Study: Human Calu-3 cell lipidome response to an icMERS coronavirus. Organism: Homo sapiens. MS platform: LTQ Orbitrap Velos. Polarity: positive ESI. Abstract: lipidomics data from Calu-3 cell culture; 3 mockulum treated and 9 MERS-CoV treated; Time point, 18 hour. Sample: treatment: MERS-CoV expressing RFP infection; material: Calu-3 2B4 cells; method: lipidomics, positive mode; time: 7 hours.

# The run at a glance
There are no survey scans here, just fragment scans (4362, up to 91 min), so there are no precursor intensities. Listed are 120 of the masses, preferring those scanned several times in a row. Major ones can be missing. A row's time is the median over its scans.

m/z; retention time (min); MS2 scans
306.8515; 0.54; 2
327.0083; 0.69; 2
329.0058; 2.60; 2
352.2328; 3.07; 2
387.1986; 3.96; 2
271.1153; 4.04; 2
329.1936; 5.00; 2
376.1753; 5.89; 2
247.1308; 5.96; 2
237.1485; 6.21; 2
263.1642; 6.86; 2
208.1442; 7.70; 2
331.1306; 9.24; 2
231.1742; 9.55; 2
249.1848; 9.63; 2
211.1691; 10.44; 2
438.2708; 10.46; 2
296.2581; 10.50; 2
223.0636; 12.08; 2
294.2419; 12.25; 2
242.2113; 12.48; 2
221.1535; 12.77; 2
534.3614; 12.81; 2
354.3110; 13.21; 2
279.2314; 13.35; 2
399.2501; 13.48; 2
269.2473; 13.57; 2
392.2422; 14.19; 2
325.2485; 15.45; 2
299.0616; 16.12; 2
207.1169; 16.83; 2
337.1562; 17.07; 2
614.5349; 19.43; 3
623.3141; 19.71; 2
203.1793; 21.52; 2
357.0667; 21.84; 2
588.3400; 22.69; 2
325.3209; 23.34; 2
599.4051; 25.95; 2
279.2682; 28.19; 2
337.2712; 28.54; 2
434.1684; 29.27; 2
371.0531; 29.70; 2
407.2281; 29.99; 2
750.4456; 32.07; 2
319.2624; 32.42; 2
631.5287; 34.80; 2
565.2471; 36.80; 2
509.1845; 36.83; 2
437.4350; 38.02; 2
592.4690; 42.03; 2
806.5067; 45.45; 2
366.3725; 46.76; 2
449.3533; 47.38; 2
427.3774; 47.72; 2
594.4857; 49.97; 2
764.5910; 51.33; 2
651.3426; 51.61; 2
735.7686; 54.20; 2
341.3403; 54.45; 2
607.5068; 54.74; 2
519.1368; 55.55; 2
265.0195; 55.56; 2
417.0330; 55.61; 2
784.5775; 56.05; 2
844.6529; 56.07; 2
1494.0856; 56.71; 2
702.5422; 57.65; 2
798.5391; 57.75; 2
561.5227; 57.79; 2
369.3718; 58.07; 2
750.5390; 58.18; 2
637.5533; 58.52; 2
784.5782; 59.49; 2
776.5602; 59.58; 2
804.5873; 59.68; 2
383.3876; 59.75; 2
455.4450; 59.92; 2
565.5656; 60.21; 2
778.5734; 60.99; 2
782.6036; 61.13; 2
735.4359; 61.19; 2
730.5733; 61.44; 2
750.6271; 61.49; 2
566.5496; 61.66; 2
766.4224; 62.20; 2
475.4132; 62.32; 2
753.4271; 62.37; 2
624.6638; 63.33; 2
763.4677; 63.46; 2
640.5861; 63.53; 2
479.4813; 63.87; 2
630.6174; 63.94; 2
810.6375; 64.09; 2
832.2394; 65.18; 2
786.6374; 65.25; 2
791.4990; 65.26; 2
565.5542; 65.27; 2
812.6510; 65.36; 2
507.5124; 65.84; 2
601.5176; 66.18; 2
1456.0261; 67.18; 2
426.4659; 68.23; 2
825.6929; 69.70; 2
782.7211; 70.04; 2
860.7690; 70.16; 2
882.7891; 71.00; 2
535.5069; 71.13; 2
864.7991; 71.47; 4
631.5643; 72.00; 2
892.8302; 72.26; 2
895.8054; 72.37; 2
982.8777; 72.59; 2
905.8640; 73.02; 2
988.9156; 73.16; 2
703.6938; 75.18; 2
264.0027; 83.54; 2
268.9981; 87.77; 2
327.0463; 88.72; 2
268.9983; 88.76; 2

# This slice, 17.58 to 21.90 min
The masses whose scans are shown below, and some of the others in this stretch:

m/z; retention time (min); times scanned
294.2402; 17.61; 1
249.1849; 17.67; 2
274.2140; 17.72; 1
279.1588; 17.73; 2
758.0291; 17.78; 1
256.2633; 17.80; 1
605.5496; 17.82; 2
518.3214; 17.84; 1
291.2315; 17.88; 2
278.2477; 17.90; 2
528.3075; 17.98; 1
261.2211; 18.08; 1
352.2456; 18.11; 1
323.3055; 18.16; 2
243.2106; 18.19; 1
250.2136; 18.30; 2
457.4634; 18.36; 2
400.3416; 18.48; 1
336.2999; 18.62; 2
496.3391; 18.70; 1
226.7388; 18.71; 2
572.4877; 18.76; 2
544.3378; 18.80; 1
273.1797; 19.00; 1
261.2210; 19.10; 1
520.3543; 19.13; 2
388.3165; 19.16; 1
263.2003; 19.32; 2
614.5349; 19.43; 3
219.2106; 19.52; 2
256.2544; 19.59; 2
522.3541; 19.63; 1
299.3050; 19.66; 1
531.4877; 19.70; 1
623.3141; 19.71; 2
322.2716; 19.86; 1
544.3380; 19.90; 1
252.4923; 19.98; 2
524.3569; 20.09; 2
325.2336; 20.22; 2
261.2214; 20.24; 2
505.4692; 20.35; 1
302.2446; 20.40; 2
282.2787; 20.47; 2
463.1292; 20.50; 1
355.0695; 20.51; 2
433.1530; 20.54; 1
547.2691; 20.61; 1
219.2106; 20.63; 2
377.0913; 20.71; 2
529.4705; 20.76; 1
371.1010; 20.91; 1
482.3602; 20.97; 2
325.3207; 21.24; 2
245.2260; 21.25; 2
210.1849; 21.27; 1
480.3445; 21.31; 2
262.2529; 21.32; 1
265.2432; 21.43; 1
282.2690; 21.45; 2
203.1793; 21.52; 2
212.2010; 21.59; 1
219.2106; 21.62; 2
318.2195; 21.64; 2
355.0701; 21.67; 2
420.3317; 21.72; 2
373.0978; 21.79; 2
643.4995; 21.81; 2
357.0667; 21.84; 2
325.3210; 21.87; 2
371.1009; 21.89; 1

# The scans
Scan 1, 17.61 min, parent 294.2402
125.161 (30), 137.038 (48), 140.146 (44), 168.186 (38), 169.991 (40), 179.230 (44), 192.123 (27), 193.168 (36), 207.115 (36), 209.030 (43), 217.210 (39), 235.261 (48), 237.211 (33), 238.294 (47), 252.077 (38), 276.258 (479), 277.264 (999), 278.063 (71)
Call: Best ion formula, uncertain: C16H33NNaO2+. Another ion of the same compound would help confirm this. Much of the strong signal is not assigned to this ion.

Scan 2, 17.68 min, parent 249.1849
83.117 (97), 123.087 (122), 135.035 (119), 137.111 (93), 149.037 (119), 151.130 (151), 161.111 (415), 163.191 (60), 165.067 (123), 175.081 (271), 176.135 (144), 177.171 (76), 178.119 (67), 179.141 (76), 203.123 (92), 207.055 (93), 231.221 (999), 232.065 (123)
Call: The ion is C16H25O2+. A better scan would help confirm this. Much of the strong signal is not assigned to this ion.

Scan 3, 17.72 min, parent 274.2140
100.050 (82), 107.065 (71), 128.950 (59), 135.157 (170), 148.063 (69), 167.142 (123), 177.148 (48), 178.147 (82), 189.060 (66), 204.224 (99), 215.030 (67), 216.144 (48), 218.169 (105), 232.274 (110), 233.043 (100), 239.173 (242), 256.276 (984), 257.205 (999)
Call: The ion is C16H29NNaO+. Another ion of the same compound would help confirm this.

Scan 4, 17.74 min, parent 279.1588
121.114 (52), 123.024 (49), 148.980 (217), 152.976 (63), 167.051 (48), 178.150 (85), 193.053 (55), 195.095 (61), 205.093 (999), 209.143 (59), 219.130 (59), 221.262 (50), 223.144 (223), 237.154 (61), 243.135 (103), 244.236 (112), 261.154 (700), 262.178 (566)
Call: The ion is C16H23O4+. A better scan would help confirm this. Much of the strong signal is not assigned to this ion.

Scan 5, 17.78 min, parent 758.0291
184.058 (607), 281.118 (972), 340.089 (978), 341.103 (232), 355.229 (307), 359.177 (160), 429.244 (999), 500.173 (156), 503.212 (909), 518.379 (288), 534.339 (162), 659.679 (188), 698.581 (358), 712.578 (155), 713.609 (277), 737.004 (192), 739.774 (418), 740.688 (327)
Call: Reads as siloxane background ion. A better scan would help confirm this. Confidence 0.93.

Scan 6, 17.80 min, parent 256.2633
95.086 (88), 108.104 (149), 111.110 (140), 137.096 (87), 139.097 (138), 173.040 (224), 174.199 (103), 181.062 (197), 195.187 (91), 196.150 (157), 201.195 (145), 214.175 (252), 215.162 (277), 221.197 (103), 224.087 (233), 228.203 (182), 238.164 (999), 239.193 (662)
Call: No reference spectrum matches. No formula scored well.

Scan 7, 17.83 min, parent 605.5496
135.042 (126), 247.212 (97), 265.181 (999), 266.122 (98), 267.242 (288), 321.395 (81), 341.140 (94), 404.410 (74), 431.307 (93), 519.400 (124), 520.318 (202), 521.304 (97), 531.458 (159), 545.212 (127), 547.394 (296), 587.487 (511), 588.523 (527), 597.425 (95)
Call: The ion is C39H73O4+. A better scan would help confirm this.

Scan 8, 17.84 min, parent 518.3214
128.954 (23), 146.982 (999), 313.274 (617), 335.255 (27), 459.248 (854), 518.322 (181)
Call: A weak lead: LPC 16:0, C24H50NO7P, [M+Na]+. Confidence 0.64.
Peaks: 518.322: precursor; 459.248: C21H41NaO7P+ (C3H9N lost); 313.274: C19H37O3+; 146.982: C2H5NaO4P+

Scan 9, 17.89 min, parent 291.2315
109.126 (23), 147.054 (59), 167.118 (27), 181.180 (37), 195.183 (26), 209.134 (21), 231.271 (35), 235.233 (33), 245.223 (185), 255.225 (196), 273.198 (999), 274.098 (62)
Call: The ion is C19H31O2+. A better scan would help confirm this. Much of the strong signal is not assigned to this ion.

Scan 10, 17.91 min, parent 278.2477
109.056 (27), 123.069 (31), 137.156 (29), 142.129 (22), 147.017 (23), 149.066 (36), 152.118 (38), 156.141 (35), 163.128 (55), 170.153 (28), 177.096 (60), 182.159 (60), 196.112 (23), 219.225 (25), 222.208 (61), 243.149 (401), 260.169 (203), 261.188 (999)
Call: The ion is C18H32NO+. A better scan would help confirm this. Much of the strong signal is not assigned to this ion.

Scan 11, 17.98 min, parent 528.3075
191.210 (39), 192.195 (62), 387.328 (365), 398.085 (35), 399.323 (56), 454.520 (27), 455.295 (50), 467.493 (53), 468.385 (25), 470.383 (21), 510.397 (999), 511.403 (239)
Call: The ion is C27H47NO7P+. A better scan would help confirm this. Much of the strong signal is not assigned to this ion.

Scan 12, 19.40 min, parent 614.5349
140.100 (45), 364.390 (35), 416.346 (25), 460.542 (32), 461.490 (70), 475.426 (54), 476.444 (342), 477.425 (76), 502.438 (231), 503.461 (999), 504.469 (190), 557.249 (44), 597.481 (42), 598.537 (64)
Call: Reads as inorganic or metal-containing ion. A better scan would help confirm this. Confidence 0.78.

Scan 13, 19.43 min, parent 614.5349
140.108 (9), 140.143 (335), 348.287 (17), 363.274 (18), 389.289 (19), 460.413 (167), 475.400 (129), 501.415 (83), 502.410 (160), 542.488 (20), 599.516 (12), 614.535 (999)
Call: Reads as inorganic or metal-containing ion. A better scan would help confirm this. Confidence 0.78.

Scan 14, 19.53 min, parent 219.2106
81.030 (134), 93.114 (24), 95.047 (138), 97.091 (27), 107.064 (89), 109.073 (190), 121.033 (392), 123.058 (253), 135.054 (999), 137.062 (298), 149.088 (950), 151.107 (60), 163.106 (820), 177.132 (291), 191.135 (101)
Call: The ion is C16H27+. A better scan would help confirm this. Much of the strong signal is not assigned to this ion.

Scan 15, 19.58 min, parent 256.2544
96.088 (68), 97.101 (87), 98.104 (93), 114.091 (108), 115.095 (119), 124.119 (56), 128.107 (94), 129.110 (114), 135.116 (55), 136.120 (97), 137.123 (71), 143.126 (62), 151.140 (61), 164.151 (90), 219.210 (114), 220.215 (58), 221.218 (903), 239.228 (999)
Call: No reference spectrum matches. No formula scored well. Mass differences fit NH3 to 239.228, H2O + NH3 to 221.218.

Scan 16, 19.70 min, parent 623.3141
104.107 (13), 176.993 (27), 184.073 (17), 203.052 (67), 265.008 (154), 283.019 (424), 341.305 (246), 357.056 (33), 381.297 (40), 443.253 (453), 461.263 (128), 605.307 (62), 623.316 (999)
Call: Likely the lipid LPI 18:0 (C27H53O12P, [M+Na]+). Confidence 0.74.
Peaks: 623.316: precursor; 605.307: C27H51NaO11P+ (H2O lost); 461.263: C21H43NaO7P+ (C6H10O5 lost); 443.253: C21H41NaO6P+ (C6H12O6 lost); 381.297: C21H42NaO4+; 357.056: C9H19NaO11P+; 341.305: C21H41O3+; 283.019: C6H13NaO9P+; 265.008: C6H11NaO8P+; 203.052: C6H12NaO6+; 176.993: C3H7NaO5P+

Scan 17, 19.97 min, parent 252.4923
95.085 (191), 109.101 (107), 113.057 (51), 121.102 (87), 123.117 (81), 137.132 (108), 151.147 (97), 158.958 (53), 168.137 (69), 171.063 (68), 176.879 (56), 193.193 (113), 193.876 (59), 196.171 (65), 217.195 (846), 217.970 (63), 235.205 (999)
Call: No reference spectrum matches. No formula scored well.

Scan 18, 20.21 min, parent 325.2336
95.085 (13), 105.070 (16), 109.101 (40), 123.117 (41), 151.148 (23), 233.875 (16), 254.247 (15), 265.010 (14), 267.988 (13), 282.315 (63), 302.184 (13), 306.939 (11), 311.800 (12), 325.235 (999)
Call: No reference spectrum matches. No formula scored well. Fragments with one fitting formula: 123.117 C9H15+, 109.101 C8H13+, 105.070 C8H9+, 95.085 C7H11+.

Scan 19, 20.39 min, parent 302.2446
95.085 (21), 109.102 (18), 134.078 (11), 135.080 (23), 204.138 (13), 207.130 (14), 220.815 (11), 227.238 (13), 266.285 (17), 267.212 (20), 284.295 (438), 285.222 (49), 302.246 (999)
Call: The ion is C18H33NNaO+. Another ion of the same compound would help confirm this.

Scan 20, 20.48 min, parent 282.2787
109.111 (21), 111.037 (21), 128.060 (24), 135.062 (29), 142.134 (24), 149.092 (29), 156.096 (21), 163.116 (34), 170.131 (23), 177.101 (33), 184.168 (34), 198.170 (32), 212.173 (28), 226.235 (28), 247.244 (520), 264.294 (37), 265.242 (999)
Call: Best ion formula, uncertain: C18H36NO+.

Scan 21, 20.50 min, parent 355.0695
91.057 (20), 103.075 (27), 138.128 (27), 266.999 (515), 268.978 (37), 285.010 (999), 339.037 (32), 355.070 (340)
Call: Reads as siloxane background ion. Confidence 0.95.

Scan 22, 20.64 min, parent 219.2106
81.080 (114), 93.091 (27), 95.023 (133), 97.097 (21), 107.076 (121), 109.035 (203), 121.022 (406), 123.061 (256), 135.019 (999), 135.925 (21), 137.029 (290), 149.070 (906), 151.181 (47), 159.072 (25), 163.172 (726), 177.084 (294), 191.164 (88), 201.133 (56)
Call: The ion is C16H27+. A better scan would help confirm this. Much of the strong signal is not assigned to this ion.

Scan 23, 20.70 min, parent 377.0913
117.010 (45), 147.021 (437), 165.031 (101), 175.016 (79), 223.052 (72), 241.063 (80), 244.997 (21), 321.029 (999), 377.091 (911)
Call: Reads as metal adduct ion. Confidence 0.66.

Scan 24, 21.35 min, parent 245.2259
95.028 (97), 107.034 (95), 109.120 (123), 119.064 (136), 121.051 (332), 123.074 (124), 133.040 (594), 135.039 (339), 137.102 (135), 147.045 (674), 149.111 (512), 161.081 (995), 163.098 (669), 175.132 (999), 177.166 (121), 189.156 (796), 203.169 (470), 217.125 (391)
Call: Best ion formula, uncertain: C18H29+. Another ion of the same compound would help confirm this. Much of the strong signal is not assigned to this ion.

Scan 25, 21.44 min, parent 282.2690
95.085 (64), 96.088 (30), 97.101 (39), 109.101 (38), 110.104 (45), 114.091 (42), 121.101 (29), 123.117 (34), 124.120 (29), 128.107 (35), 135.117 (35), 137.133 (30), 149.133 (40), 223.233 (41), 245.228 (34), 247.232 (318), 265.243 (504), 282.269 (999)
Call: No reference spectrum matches. No formula scored well. Mass differences fit NH3 to 265.243, H2O + NH3 to 247.232.

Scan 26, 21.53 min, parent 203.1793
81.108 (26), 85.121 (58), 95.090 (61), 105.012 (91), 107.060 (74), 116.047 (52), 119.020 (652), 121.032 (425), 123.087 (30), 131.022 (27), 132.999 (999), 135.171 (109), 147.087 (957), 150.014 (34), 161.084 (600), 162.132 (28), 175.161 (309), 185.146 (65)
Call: The ion is C15H23+. A better scan would help confirm this. Much of the strong signal is not assigned to this ion.

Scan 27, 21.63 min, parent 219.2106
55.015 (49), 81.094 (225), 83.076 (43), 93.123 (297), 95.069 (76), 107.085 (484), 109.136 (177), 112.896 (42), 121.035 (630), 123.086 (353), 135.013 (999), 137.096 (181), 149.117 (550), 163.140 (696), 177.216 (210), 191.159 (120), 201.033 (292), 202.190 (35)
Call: The ion is C16H27+. A better scan would help confirm this. Much of the strong signal is not assigned to this ion.

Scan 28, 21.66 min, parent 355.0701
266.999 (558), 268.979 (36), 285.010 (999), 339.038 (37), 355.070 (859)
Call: Reads as siloxane background ion. Confidence 0.95.

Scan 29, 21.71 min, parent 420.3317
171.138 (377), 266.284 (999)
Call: Best ion formula, uncertain: C22H46NO6+. Confidence 0.65.
Peaks: 266.284: C18H36N+ (C4H10O6 lost); 171.138: C10H19O2+

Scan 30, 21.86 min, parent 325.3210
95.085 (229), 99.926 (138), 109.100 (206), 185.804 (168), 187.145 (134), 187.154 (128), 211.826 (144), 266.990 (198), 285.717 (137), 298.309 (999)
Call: Best ion formula, uncertain: C20H41N2O+. A better scan would help confirm this. Confidence 0.76.
Peaks: 298.309: C19H40NO+ (HCN lost); 109.100: C8H13+; 95.085: C7H11+

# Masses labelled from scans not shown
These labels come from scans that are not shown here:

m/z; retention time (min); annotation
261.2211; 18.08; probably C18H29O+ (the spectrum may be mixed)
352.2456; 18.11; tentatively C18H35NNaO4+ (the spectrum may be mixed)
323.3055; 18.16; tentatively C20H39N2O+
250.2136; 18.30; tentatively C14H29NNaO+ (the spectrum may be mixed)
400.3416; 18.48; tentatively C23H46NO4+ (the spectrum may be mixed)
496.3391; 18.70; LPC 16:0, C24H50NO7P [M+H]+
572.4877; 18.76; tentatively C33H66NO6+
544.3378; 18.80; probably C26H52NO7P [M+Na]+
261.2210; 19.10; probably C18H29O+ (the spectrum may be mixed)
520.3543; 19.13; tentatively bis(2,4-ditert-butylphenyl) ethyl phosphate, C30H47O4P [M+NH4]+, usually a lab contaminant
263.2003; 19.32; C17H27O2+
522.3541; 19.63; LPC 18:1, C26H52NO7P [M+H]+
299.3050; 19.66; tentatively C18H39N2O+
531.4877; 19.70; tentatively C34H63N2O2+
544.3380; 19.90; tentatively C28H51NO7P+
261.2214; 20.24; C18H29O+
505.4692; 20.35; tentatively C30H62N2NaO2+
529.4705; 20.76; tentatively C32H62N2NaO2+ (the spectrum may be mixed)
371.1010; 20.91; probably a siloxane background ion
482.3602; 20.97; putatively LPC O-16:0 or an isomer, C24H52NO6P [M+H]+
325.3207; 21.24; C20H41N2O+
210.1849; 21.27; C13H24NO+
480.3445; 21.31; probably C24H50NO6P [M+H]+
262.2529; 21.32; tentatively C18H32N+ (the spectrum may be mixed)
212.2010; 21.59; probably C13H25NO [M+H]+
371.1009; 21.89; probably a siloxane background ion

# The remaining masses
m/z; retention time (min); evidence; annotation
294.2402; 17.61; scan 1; tentatively C16H33NNaO2+ (the spectrum may be mixed)
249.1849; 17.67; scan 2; probably C16H25O2+ (the spectrum may be mixed)
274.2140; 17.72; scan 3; probably C16H29NNaO+
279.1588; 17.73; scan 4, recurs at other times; probably C16H23O4+ (the spectrum may be mixed) (perhaps background, or a peak's tail)
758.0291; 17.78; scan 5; probably a siloxane background ion
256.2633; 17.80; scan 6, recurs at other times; unknown (perhaps background, or a peak's tail)
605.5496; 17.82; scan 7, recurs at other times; probably C39H73O4+ (perhaps background, or a peak's tail)
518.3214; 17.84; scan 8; tentatively LPC 16:0, C24H50NO7P [M+Na]+
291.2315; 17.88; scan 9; probably C19H31O2+ (the spectrum may be mixed)
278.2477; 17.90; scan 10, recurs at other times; probably C18H32NO+ (the spectrum may be mixed) (perhaps background, or a peak's tail)
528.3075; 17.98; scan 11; probably C27H47NO7P+ (the spectrum may be mixed)
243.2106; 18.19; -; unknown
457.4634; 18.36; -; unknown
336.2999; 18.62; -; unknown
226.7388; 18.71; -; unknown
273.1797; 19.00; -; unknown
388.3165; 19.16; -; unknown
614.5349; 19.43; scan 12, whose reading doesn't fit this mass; unknown
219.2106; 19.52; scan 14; probably C16H27+ (the spectrum may be mixed)
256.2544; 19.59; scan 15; unknown
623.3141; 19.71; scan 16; likely LPI 18:0, C27H53O12P [M+Na]+
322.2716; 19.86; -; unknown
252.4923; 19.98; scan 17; unknown
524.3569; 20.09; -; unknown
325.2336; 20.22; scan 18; unknown
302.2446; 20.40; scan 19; probably C18H33NNaO+
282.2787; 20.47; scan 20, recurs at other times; tentatively C18H36NO+ (perhaps background, or a peak's tail)
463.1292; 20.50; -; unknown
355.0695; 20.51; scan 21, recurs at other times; probably a siloxane background ion (perhaps background, or a peak's tail)
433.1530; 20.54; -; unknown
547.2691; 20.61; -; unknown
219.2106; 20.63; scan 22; probably C16H27+ (the spectrum may be mixed)
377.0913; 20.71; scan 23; probably a metal adduct ion
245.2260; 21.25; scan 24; tentatively C18H29+ (the spectrum may be mixed)
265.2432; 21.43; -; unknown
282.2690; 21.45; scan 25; unknown
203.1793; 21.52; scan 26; probably C15H23+ (the spectrum may be mixed)
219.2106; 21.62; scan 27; probably C16H27+ (the spectrum may be mixed)
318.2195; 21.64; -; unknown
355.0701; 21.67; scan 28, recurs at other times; probably a siloxane background ion (perhaps background, or a peak's tail)
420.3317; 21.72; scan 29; tentatively C22H46NO6+
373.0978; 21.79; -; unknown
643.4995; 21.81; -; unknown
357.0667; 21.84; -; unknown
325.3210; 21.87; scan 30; tentatively C20H41N2O+